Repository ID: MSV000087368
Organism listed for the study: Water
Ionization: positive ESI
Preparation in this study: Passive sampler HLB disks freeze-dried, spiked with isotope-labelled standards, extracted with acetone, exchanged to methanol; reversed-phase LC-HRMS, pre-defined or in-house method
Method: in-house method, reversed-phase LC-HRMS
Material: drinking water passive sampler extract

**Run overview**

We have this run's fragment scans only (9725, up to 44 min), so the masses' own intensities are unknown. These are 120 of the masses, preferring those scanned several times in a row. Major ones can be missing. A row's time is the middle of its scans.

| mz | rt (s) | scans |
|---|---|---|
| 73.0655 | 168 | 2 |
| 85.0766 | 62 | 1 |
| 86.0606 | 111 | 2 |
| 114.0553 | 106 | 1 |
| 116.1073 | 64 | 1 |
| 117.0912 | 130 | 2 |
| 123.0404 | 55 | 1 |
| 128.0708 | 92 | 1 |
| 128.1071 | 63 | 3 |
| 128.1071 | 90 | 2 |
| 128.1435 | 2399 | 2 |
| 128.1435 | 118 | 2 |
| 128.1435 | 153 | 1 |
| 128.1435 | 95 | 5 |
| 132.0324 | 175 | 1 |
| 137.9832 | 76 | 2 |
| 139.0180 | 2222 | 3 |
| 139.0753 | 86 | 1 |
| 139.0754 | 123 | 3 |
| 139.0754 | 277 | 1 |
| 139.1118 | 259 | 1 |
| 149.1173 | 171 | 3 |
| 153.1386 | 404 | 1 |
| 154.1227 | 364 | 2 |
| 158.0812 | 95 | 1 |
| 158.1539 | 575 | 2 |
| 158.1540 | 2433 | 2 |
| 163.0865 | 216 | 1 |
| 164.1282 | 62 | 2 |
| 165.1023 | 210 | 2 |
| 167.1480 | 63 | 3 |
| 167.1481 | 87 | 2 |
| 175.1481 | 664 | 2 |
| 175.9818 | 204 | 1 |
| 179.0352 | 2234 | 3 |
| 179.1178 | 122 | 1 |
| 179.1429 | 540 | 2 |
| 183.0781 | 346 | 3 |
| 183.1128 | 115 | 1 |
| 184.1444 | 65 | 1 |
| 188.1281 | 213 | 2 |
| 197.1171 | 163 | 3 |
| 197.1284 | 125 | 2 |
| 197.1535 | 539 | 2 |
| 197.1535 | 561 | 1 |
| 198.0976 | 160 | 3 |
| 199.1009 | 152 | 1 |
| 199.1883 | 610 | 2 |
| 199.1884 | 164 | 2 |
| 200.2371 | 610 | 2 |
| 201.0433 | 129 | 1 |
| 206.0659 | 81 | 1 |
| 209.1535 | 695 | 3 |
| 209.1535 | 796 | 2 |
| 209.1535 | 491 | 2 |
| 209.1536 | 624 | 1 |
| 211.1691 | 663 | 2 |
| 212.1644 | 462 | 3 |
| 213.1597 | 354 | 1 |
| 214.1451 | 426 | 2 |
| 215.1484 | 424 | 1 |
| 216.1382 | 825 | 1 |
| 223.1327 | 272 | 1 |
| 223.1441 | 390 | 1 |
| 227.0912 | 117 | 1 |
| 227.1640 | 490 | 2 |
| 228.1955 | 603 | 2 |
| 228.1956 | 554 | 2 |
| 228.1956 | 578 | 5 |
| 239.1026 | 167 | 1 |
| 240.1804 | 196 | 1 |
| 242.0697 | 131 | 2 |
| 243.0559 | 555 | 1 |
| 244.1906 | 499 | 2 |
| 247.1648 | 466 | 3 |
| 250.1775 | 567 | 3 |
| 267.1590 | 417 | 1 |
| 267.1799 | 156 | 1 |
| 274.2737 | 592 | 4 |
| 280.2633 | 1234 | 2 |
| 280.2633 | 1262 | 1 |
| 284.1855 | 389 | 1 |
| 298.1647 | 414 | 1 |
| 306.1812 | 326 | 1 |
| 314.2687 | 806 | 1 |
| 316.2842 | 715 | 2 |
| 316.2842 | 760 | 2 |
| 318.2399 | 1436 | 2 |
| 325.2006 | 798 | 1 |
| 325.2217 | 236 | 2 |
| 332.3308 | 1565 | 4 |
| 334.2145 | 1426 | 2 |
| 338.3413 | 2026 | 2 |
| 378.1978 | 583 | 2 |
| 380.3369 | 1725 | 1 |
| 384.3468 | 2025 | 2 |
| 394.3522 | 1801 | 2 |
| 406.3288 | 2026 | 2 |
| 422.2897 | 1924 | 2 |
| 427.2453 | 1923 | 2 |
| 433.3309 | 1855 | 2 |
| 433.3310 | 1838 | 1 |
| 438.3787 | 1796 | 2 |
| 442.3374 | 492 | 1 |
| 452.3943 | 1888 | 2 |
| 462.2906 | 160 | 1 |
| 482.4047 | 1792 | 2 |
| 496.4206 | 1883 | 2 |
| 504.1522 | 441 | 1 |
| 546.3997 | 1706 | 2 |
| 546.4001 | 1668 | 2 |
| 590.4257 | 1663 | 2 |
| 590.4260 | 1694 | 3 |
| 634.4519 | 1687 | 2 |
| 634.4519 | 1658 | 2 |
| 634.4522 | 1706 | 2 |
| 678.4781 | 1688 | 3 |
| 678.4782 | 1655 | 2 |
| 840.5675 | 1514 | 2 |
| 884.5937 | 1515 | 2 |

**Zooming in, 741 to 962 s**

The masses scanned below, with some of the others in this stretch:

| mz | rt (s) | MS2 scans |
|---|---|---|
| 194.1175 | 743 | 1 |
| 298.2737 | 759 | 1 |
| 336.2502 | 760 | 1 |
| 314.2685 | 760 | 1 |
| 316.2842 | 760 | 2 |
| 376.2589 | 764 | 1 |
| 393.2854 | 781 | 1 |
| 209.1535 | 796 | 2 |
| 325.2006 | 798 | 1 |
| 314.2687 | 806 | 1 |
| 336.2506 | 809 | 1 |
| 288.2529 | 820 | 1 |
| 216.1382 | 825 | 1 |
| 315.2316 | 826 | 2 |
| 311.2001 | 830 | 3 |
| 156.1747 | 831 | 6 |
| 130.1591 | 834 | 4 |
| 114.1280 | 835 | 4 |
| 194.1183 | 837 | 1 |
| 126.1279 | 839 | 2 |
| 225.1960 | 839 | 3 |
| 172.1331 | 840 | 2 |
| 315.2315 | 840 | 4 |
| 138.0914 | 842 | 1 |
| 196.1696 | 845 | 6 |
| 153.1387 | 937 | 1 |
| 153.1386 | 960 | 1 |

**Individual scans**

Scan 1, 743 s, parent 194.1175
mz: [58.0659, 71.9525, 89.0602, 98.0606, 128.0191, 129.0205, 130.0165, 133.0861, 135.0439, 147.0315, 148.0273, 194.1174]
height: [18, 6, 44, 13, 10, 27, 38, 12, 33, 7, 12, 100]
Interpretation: Likely formula C11H15NO2 ([M+H]+, ion C11H16NO2+).

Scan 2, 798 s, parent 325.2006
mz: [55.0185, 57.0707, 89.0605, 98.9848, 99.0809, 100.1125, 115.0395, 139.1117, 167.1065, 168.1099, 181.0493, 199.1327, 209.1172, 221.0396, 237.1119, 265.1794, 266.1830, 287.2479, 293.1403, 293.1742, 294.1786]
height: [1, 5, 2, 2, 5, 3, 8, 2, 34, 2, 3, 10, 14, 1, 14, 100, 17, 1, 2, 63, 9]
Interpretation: Likely formula C18H28O5 ([M+H]+, ion C18H29O5+). Confidence 0.91.
Annotated peaks: 57.0707 = C4H9+; 99.0809 = C6H11O+; 115.0395 = C5H7O3+; 167.1065 = C10H15O2+; 199.1327 = C11H19O3+; 209.1172 = C12H17O3+; 237.1119 = C13H17O4+; 265.1794 = C16H25O3+; 293.1742 = C17H25O4+

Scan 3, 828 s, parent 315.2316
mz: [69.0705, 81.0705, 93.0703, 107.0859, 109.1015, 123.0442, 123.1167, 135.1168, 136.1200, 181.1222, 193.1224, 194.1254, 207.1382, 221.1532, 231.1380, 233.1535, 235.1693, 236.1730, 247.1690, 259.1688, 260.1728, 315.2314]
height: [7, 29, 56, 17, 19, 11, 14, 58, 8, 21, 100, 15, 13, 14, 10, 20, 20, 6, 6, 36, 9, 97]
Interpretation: Likely formula C21H30O2 ([M+H]+, ion C21H31O2+). Confidence 0.95.
Possible structures for C21H30O2 [M+H]+ (probability): delta9-Tetrahydrocannabinol, CCCCCc1cc(O)c2c(c1)OC(C)(C)C1CCC(C)=CC21, p=0.21; Cannabidiol, C=C(C)C1CCC(C)=CC1c1c(O)cc(CCCCC)cc1O, p=0.19; Isotetrahydrocannabinol, C=C(C)C1CCC2(C)CC1c1c(O)cc(CCCCC)cc1O2, p=0.04; C=C(C)C1CCC=C(C)C1c1c(O)cc(CCCCC)cc1O, p=0.04; CC=CC1CCC(C)=CC1c1c(O)cc(CCCCC)cc1O, p=0.04; other, p=0.48
Annotated peaks: 69.0705 = C5H9+; 81.0705 = C6H9+; 93.0703 = C7H9+; 107.0859 = C8H11+; 109.1015 = C8H13+; 123.0442 = C7H7O2+; 123.1167 = C9H15+; 135.1168 = C10H15+; 181.1222 = C11H17O2+; 193.1224 = C12H17O2+; 207.1382 = C13H19O2+; 221.1532 = C14H21O2+; 231.1380 = C15H19O2+; 233.1535 = C15H21O2+; 235.1693 = C15H23O2+; 247.1690 = C16H23O2+; 259.1688 = C17H23O2+; 315.2314 = C21H31O2+ precursor

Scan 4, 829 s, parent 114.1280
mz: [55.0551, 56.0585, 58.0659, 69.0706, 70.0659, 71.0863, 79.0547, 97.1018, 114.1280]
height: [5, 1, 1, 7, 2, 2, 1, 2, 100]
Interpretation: Likely formula C7H15N ([M+H]+, ion C7H16N+). Confidence 0.99.
Possible structures for C7H15N [M+H]+ (probability): Azocane, C1CCCNCCC1, p=0.10; 2,6-Dimethylpiperidine, CC1CCCC(C)N1, p=0.04; hept-6-en-1-amine, C=CCCCCCN, p=0.03; N-ethenyl-3-methylbutan-1-amine, C=CNCCC(C)C, p=0.03; other, p=0.80
Annotated peaks: 55.0551 = C4H7+; 58.0659 = C3H8N+; 69.0706 = C5H9+; 70.0659 = C4H8N+; 71.0863 = C5H11+; 97.1018 = C7H13+; 114.1280 = C7H16N+ precursor

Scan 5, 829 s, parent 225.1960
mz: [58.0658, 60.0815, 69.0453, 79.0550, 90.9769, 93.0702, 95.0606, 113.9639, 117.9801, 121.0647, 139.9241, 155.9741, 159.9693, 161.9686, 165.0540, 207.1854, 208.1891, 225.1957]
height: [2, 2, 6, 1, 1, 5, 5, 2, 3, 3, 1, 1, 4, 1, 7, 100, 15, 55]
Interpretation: Likely formula C13H24N2O ([M+H]+, ion C13H25N2O+). Confidence 0.96.
Possible structures for C13H24N2O [M+H]+ (probability): 1-(1H-imidazol-2-yl)decan-1-ol, CCCCCCCCCC(O)c1ncc[nH]1, p=0.36; 1-(1H-imidazol-2-yl)decan-2-ol, CCCCCCCCC(O)Cc1ncc[nH]1, p=0.12; CCCCCCCCCC(O)c1cnc[nH]1 (in silico), p=0.04; other, p=0.48
Annotated peaks: 69.0453 = C3H5N2+; 93.0702 = C7H9+; 95.0606 = C5H7N2+; 207.1854 = C13H23N2+; 225.1957 = C13H25N2O+ precursor

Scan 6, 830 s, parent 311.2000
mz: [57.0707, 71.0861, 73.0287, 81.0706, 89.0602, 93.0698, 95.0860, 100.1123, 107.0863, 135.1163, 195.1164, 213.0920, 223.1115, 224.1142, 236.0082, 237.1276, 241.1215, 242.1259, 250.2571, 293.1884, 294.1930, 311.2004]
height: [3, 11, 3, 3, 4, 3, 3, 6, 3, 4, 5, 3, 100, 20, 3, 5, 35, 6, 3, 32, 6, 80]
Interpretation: Cannabinol, CCCCCc1cc(O)c2c(c1)OC(C)(C)c1ccc(C)cc1-2 or a close isomer (C21H26O2, [M+H]+). Confidence 0.98. Likely class: Benzopyrans.
Possible structures for C21H26O2 [M+H]+ (probability): Cannabinol, CCCCCc1cc(O)c2c(c1)OC(C)(C)c1ccc(C)cc1-2, p=0.36; Cannabinodiol, C=C(C)c1ccc(C)cc1-c1c(O)cc(CCCCC)cc1O, p=0.05; 6,6,10-trimethyl-3-pentylbenzo[c]chromen-1-ol, CCCCCc1cc(O)c2c(c1)OC(C)(C)c1cccc(C)c1-2, p=0.04; other, p=0.55
Annotated peaks: 71.0861 = C5H11+; 195.1164 = C15H15+; 223.1115 = C16H15O+; 237.1276 = C17H17O+; 241.1215 = C16H17O2+; 311.2004 = C21H27O2+ precursor

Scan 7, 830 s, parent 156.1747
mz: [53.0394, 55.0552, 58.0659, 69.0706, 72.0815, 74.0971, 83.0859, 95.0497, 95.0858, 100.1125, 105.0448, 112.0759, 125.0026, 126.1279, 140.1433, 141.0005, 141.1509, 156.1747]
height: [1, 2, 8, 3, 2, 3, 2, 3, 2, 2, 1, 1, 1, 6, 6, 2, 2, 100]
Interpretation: Composition C10H22N+; not identified further. Confidence 1.00.
Possible structures for C10H22N [M]+ (probability): 1,1,4,4-tetramethylazepan-1-ium, CC1(C)CCC[N+](C)(C)CC1, p=0.10; 1,1,2,2,3,3-hexamethylpyrrolidin-1-ium, CC1(C)CC[N+](C)(C)C1(C)C, p=0.04; other, p=0.86
Annotated peaks: 53.0394 = C4H5+; 55.0552 = C4H7+; 58.0659 = C3H8N+; 69.0706 = C5H9+; 72.0815 = C4H10N+; 74.0971 = C4H12N+; 83.0859 = C6H11+; 100.1125 = C6H14N+; 126.1279 = C8H16N+; 140.1433 = C9H18N+; 156.1747 = C10H22N+ precursor

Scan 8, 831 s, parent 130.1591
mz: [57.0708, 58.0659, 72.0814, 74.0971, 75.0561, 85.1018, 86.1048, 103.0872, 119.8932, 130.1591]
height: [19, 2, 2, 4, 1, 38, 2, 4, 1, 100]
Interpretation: Composition C8H20N+; not identified further. Confidence 0.97. Likely class: Organonitrogen compounds.
Annotated peaks: 57.0708 = C4H9+; 58.0659 = C3H8N+; 72.0814 = C4H10N+; 74.0971 = C4H12N+; 85.1018 = C6H13+; 130.1591 = C8H20N+ precursor

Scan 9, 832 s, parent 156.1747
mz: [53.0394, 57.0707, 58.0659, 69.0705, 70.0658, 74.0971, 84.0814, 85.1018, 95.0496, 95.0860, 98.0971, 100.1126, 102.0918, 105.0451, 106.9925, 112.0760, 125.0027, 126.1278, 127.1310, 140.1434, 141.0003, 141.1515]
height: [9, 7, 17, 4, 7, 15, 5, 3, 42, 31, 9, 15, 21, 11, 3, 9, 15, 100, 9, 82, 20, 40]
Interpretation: Composition C10H22N+; not identified further. Confidence 0.98.
Annotated peaks: 53.0394 = C4H5+; 57.0707 = C4H9+; 58.0659 = C3H8N+; 70.0658 = C4H8N+; 74.0971 = C4H12N+; 84.0814 = C5H10N+; 98.0971 = C6H12N+; 100.1126 = C6H14N+; 126.1278 = C8H16N+; 140.1434 = C9H18N+

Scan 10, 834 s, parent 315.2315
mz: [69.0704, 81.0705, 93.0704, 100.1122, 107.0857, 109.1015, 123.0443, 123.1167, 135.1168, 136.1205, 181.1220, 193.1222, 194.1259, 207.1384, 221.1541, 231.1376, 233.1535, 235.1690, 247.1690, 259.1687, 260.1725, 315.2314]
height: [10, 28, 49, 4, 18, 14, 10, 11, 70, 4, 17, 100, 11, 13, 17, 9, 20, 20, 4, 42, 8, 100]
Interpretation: Likely formula C21H30O2 ([M+H]+, ion C21H31O2+). Confidence 0.95.
Possible structures for C21H30O2 [M+H]+ (probability): delta9-Tetrahydrocannabinol, CCCCCc1cc(O)c2c(c1)OC(C)(C)C1CCC(C)=CC21, p=0.21; Cannabidiol, C=C(C)C1CCC(C)=CC1c1c(O)cc(CCCCC)cc1O, p=0.19; Isotetrahydrocannabinol, C=C(C)C1CCC2(C)CC1c1c(O)cc(CCCCC)cc1O2, p=0.04; C=C(C)C1CCC=C(C)C1c1c(O)cc(CCCCC)cc1O, p=0.04; CC=CC1CCC(C)=CC1c1c(O)cc(CCCCC)cc1O, p=0.04; other, p=0.48
Annotated peaks: 69.0704 = C5H9+; 81.0705 = C6H9+; 93.0704 = C7H9+; 107.0857 = C8H11+; 109.1015 = C8H13+; 123.0443 = C7H7O2+; 123.1167 = C9H15+; 135.1168 = C10H15+; 181.1220 = C11H17O2+; 193.1222 = C12H17O2+; 207.1384 = C13H19O2+; 221.1541 = C14H21O2+; 231.1376 = C15H19O2+; 233.1535 = C15H21O2+; 235.1690 = C15H23O2+; 247.1690 = C16H23O2+; 259.1687 = C17H23O2+; 315.2314 = C21H31O2+ precursor

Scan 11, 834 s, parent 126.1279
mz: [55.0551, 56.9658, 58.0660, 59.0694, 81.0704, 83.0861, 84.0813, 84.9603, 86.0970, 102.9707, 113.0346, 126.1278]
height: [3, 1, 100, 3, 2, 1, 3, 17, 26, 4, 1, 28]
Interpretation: Composition C8H16N+; not identified further. Possibly formed in the source. Confidence 0.98.
Annotated peaks: 58.0660 = C3H8N+; 86.0970 = C5H12N+; 126.1278 = C8H16N+ precursor

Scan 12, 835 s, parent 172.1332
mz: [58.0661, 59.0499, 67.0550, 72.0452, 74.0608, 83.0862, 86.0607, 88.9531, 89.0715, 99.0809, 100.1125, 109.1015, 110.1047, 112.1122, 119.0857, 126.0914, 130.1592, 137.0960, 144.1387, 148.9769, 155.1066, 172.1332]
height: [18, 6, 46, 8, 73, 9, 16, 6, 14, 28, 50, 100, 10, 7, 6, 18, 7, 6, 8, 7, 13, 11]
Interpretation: Composition C9H18NO2+; not identified further. Confidence 1.00.
Annotated peaks: 59.0499 = C3H7O+; 67.0550 = C5H7+; 83.0862 = C6H11+; 99.0809 = C6H11O+; 109.1015 = C8H13+; 119.0857 = C9H11+; 137.0960 = C9H13O+; 155.1066 = C9H15O2+; 172.1332 = C9H18NO2+ precursor

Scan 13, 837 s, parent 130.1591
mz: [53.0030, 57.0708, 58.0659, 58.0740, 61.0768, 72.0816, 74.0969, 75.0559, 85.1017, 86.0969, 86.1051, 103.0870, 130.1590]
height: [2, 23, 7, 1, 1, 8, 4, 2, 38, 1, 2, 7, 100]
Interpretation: Composition C8H20N+; not identified further. Confidence 0.97. Likely class: Organonitrogen compounds.
Annotated peaks: 57.0708 = C4H9+; 58.0659 = C3H8N+; 72.0816 = C4H10N+; 74.0969 = C4H12N+; 85.1017 = C6H13+; 130.1590 = C8H20N+ precursor

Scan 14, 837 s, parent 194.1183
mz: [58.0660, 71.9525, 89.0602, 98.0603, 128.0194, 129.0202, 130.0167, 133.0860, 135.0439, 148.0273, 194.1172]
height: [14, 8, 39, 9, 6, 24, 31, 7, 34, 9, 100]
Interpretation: Likely formula C11H15NO2 ([M+H]+, ion C11H16NO2+). Confidence 0.91.
Possible structures for C11H15NO2 [M+H]+ (probability): CNC(C)Cc1cccc(C(=O)O)c1 (in silico), p=0.07; 1,3-Benzodioxolylbutanamine, CCC(N)Cc1ccc2c(c1)OCO2, p=0.04; other, p=0.89
Annotated peaks: 58.0660 = C3H8N+; 98.0603 = C5H8NO+; 135.0439 = C8H7O2+; 194.1172 = C11H16NO2+ precursor

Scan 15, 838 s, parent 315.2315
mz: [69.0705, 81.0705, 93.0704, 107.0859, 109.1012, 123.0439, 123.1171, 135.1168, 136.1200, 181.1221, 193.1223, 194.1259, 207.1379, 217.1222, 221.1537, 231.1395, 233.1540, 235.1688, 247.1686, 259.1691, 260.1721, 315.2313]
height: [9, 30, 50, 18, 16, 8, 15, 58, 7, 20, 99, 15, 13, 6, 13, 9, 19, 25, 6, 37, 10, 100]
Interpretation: Likely formula C21H30O2 ([M+H]+, ion C21H31O2+). Confidence 0.95.
Possible structures for C21H30O2 [M+H]+ (probability): delta9-Tetrahydrocannabinol, CCCCCc1cc(O)c2c(c1)OC(C)(C)C1CCC(C)=CC21, p=0.21; Cannabidiol, C=C(C)C1CCC(C)=CC1c1c(O)cc(CCCCC)cc1O, p=0.19; Isotetrahydrocannabinol, C=C(C)C1CCC2(C)CC1c1c(O)cc(CCCCC)cc1O2, p=0.04; C=C(C)C1CCC=C(C)C1c1c(O)cc(CCCCC)cc1O, p=0.04; CC=CC1CCC(C)=CC1c1c(O)cc(CCCCC)cc1O, p=0.04; other, p=0.48
Annotated peaks: 69.0705 = C5H9+; 81.0705 = C6H9+; 93.0704 = C7H9+; 107.0859 = C8H11+; 109.1012 = C8H13+; 123.0439 = C7H7O2+; 123.1171 = C9H15+; 135.1168 = C10H15+; 181.1221 = C11H17O2+; 193.1223 = C12H17O2+; 207.1379 = C13H19O2+; 217.1222 = C14H17O2+; 221.1537 = C14H21O2+; 233.1540 = C15H21O2+; 235.1688 = C15H23O2+; 247.1686 = C16H23O2+; 259.1691 = C17H23O2+; 315.2313 = C21H31O2+ precursor

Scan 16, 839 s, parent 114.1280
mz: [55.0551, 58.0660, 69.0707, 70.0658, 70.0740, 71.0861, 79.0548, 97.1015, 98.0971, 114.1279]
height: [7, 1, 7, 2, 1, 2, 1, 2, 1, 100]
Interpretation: Likely formula C7H15N ([M+H]+, ion C7H16N+). Confidence 0.99.
Possible structures for C7H15N [M+H]+ (probability): Azocane, C1CCCNCCC1, p=0.10; 2,6-Dimethylpiperidine, CC1CCCC(C)N1, p=0.04; hept-6-en-1-amine, C=CCCCCCN, p=0.03; N-ethenyl-3-methylbutan-1-amine, C=CNCCC(C)C, p=0.03; other, p=0.80
Annotated peaks: 55.0551 = C4H7+; 58.0660 = C3H8N+; 69.0707 = C5H9+; 70.0658 = C4H8N+; 71.0861 = C5H11+; 97.1015 = C7H13+; 98.0971 = C6H12N+; 114.1279 = C7H16N+ precursor

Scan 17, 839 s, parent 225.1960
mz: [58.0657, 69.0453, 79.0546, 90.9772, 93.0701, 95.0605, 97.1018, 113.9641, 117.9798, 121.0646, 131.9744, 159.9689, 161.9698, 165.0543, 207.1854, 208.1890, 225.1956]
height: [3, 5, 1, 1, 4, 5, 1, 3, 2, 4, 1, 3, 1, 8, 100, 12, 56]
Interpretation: Likely formula C13H24N2O ([M+H]+, ion C13H25N2O+). Confidence 0.96.
Possible structures for C13H24N2O [M+H]+ (probability): 1-(1H-imidazol-2-yl)decan-1-ol, CCCCCCCCCC(O)c1ncc[nH]1, p=0.36; 1-(1H-imidazol-2-yl)decan-2-ol, CCCCCCCCC(O)Cc1ncc[nH]1, p=0.12; CCCCCCCCCC(O)c1cnc[nH]1 (in silico), p=0.04; other, p=0.48
Annotated peaks: 69.0453 = C3H5N2+; 95.0605 = C5H7N2+; 121.0646 = C8H9O+; 207.1854 = C13H23N2+; 225.1956 = C13H25N2O+ precursor

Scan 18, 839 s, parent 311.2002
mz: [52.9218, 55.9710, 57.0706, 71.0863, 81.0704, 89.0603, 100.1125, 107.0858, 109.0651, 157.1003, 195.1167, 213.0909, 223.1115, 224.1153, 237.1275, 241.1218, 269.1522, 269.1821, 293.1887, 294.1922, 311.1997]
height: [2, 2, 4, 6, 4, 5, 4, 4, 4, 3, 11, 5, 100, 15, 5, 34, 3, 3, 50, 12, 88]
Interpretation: Cannabinol, CCCCCc1cc(O)c2c(c1)OC(C)(C)c1ccc(C)cc1-2 or a close isomer (C21H26O2, [M+H]+). Confidence 0.98. Likely class: Benzopyrans.
Possible structures for C21H26O2 [M+H]+ (probability): Cannabinol, CCCCCc1cc(O)c2c(c1)OC(C)(C)c1ccc(C)cc1-2, p=0.37; Cannabinodiol, C=C(C)c1ccc(C)cc1-c1c(O)cc(CCCCC)cc1O, p=0.05; 6,6,10-trimethyl-3-pentylbenzo[c]chromen-1-ol, CCCCCc1cc(O)c2c(c1)OC(C)(C)c1cccc(C)c1-2, p=0.04; other, p=0.54
Annotated peaks: 57.0706 = C4H9+; 71.0863 = C5H11+; 195.1167 = C15H15+; 213.0909 = C14H13O2+; 223.1115 = C16H15O+; 237.1275 = C17H17O+; 241.1218 = C16H17O2+; 311.1997 = C21H27O2+ precursor

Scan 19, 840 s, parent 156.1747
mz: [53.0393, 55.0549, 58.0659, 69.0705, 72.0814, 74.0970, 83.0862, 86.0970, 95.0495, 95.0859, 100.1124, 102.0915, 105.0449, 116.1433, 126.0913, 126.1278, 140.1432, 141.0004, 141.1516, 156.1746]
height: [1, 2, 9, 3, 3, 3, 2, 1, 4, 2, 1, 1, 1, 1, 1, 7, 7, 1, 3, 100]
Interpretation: Composition C10H22N+; not identified further. Confidence 1.00.
Possible structures for C10H22N [M]+ (probability): 1,1,4,4-tetramethylazepan-1-ium, CC1(C)CCC[N+](C)(C)CC1, p=0.10; 1,1,2,2,3,3-hexamethylpyrrolidin-1-ium, CC1(C)CC[N+](C)(C)C1(C)C, p=0.04; other, p=0.86
Annotated peaks: 53.0393 = C4H5+; 55.0549 = C4H7+; 58.0659 = C3H8N+; 69.0705 = C5H9+; 72.0814 = C4H10N+; 74.0970 = C4H12N+; 83.0862 = C6H11+; 86.0970 = C5H12N+; 100.1124 = C6H14N+; 116.1433 = C7H18N+; 126.1278 = C8H16N+; 140.1432 = C9H18N+; 156.1746 = C10H22N+ precursor

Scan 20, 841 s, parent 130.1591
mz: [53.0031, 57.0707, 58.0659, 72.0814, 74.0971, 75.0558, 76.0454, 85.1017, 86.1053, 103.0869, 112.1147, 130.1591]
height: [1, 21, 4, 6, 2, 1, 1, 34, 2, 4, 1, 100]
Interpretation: Composition C8H20N+; not identified further. Confidence 0.97. Likely class: Organonitrogen compounds.
Annotated peaks: 57.0707 = C4H9+; 58.0659 = C3H8N+; 72.0814 = C4H10N+; 74.0971 = C4H12N+; 85.1017 = C6H13+; 130.1591 = C8H20N+ precursor

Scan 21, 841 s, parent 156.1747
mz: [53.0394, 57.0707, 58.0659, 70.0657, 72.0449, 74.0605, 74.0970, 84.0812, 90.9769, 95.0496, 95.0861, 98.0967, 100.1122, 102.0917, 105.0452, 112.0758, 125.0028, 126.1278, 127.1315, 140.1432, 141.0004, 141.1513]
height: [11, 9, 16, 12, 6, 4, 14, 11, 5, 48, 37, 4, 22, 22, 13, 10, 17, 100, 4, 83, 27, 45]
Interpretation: Composition C10H22N+; not identified further. Confidence 0.98.
Annotated peaks: 53.0394 = C4H5+; 57.0707 = C4H9+; 58.0659 = C3H8N+; 70.0657 = C4H8N+; 74.0970 = C4H12N+; 84.0812 = C5H10N+; 98.0967 = C6H12N+; 100.1122 = C6H14N+; 126.1278 = C8H16N+; 140.1432 = C9H18N+

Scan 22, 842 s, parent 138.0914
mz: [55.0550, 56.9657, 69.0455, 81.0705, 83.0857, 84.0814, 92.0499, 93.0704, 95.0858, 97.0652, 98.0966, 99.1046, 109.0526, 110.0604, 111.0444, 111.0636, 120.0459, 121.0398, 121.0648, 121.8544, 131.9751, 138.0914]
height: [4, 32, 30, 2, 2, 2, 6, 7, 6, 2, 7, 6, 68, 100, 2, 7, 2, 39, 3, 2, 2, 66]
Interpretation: Likely formula C8H11NO ([M+H]+, ion C8H12NO+). Confidence 0.95.
Possible structures for C8H11NO [M+H]+ (probability): 4-(ethylamino)phenol, CCNc1ccc(O)cc1, p=0.15; other, p=0.85
Annotated peaks: 92.0499 = C6H6N+; 93.0704 = C7H9+; 95.0858 = C7H11+; 109.0526 = C6H7NO+•; 110.0604 = C6H8NO+; 138.0914 = C8H12NO+ precursor

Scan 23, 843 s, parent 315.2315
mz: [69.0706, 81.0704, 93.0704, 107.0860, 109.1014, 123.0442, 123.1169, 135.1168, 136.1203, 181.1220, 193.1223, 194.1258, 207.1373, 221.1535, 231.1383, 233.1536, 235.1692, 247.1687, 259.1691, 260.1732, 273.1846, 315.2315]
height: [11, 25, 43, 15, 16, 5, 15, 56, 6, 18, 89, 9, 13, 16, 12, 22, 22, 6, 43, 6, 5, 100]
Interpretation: Likely formula C21H30O2 ([M+H]+, ion C21H31O2+). Confidence 0.95.
Possible structures for C21H30O2 [M+H]+ (probability): delta9-Tetrahydrocannabinol, CCCCCc1cc(O)c2c(c1)OC(C)(C)C1CCC(C)=CC21, p=0.21; Cannabidiol, C=C(C)C1CCC(C)=CC1c1c(O)cc(CCCCC)cc1O, p=0.19; Isotetrahydrocannabinol, C=C(C)C1CCC2(C)CC1c1c(O)cc(CCCCC)cc1O2, p=0.04; C=C(C)C1CCC=C(C)C1c1c(O)cc(CCCCC)cc1O, p=0.04; CC=CC1CCC(C)=CC1c1c(O)cc(CCCCC)cc1O, p=0.04; other, p=0.48
Annotated peaks: 69.0706 = C5H9+; 81.0704 = C6H9+; 93.0704 = C7H9+; 107.0860 = C8H11+; 109.1014 = C8H13+; 123.0442 = C7H7O2+; 123.1169 = C9H15+; 135.1168 = C10H15+; 181.1220 = C11H17O2+; 193.1223 = C12H17O2+; 207.1373 = C13H19O2+; 221.1535 = C14H21O2+; 231.1383 = C15H19O2+; 233.1536 = C15H21O2+; 235.1692 = C15H23O2+; 247.1687 = C16H23O2+; 259.1691 = C17H23O2+; 273.1846 = C18H25O2+; 315.2315 = C21H31O2+ precursor

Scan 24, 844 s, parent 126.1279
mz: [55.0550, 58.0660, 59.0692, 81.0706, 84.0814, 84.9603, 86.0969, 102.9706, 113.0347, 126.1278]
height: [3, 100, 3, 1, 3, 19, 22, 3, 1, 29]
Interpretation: Composition C8H16N+; not identified further. Possibly formed in the source. Confidence 0.98.
Annotated peaks: 58.0660 = C3H8N+; 86.0969 = C5H12N+; 126.1278 = C8H16N+ precursor

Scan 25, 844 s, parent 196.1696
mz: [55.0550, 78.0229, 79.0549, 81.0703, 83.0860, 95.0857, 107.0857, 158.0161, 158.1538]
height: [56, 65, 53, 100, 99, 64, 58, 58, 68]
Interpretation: Composition C12H22NO+; not identified further. Confidence 0.95.
Possible structures for C12H21NO [M+H]+ (probability): C=CCCCCCCCC(=O)NC=C (in silico), p=0.07; N-prop-2-ynylnonanamide, C#CCNC(=O)CCCCCCCC, p=0.06; other, p=0.87
Annotated peaks: 55.0550 = C4H7+; 79.0549 = C6H7+; 81.0703 = C6H9+; 83.0860 = C6H11+; 95.0857 = C7H11+; 107.0857 = C8H11+; 158.1538 = C9H20NO+

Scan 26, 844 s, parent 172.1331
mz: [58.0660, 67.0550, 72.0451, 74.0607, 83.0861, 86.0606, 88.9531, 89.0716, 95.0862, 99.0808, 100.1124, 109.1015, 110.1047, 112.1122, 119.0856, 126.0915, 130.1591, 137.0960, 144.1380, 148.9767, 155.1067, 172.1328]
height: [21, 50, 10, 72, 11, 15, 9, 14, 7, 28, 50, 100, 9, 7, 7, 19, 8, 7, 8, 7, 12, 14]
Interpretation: Composition C9H18NO2+; not identified further. Confidence 1.00.
Annotated peaks: 67.0550 = C5H7+; 83.0861 = C6H11+; 95.0862 = C7H11+; 99.0808 = C6H11O+; 109.1015 = C8H13+; 119.0856 = C9H11+; 137.0960 = C9H13O+; 155.1067 = C9H15O2+; 172.1328 = C9H18NO2+ precursor

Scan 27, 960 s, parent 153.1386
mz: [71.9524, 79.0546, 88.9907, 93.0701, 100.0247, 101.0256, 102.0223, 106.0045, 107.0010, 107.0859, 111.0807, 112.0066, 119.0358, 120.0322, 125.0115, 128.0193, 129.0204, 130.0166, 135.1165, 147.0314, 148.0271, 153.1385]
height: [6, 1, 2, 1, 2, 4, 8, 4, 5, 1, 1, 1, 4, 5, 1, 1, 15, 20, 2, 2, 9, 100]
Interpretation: Ion formula probably C9H17N2+.

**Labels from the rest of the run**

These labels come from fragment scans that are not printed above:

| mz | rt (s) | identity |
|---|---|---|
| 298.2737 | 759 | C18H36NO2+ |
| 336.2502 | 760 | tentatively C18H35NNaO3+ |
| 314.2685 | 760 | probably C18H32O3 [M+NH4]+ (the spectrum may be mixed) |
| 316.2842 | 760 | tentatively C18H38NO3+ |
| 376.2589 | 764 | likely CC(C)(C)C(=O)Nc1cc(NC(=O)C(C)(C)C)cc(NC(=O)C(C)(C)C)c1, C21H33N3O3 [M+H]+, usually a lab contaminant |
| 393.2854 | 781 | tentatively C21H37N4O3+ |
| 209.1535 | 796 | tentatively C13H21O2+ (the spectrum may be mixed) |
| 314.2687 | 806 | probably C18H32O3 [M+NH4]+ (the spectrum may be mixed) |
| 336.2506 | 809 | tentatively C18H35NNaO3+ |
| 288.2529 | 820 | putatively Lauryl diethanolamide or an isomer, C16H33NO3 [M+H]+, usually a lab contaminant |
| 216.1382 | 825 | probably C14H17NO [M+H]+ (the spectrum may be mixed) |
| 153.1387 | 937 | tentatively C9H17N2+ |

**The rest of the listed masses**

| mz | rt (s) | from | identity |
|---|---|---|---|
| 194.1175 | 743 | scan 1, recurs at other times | probably C11H15NO2 [M+H]+ (perhaps background, or a peak's tail) |
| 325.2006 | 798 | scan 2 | probably C18H28O5 [M+H]+ |
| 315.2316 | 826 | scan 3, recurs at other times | probably C21H30O2 [M+H]+ (perhaps background, or a peak's tail) |
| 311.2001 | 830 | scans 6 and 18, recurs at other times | Cannabinol or an isomer, C21H26O2 [M+H]+ (perhaps background, or a peak's tail) |
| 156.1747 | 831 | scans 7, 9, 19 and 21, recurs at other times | C10H22N+ (perhaps background, or a peak's tail) |
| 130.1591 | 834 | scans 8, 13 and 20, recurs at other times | C8H20N+ (perhaps background, or a peak's tail) |
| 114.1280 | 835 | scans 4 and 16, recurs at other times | probably C7H15N [M+H]+ (perhaps background, or a peak's tail) |
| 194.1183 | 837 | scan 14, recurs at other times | probably C11H15NO2 [M+H]+ (perhaps background, or a peak's tail) |
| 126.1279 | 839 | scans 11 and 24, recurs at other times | probably C8H16N+ (perhaps background, or a peak's tail) |
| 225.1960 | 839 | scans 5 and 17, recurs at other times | probably C13H24N2O [M+H]+ (perhaps background, or a peak's tail) |
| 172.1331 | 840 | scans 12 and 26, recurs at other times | C9H18NO2+ (perhaps background, or a peak's tail) |
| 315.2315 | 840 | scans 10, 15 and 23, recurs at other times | probably C21H30O2 [M+H]+ (perhaps background, or a peak's tail) |
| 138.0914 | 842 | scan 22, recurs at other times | probably C8H11NO [M+H]+ (perhaps background, or a peak's tail) |
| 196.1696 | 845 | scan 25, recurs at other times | C12H22NO+ (perhaps background, or a peak's tail) |
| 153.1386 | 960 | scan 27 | tentatively C9H17N2+ |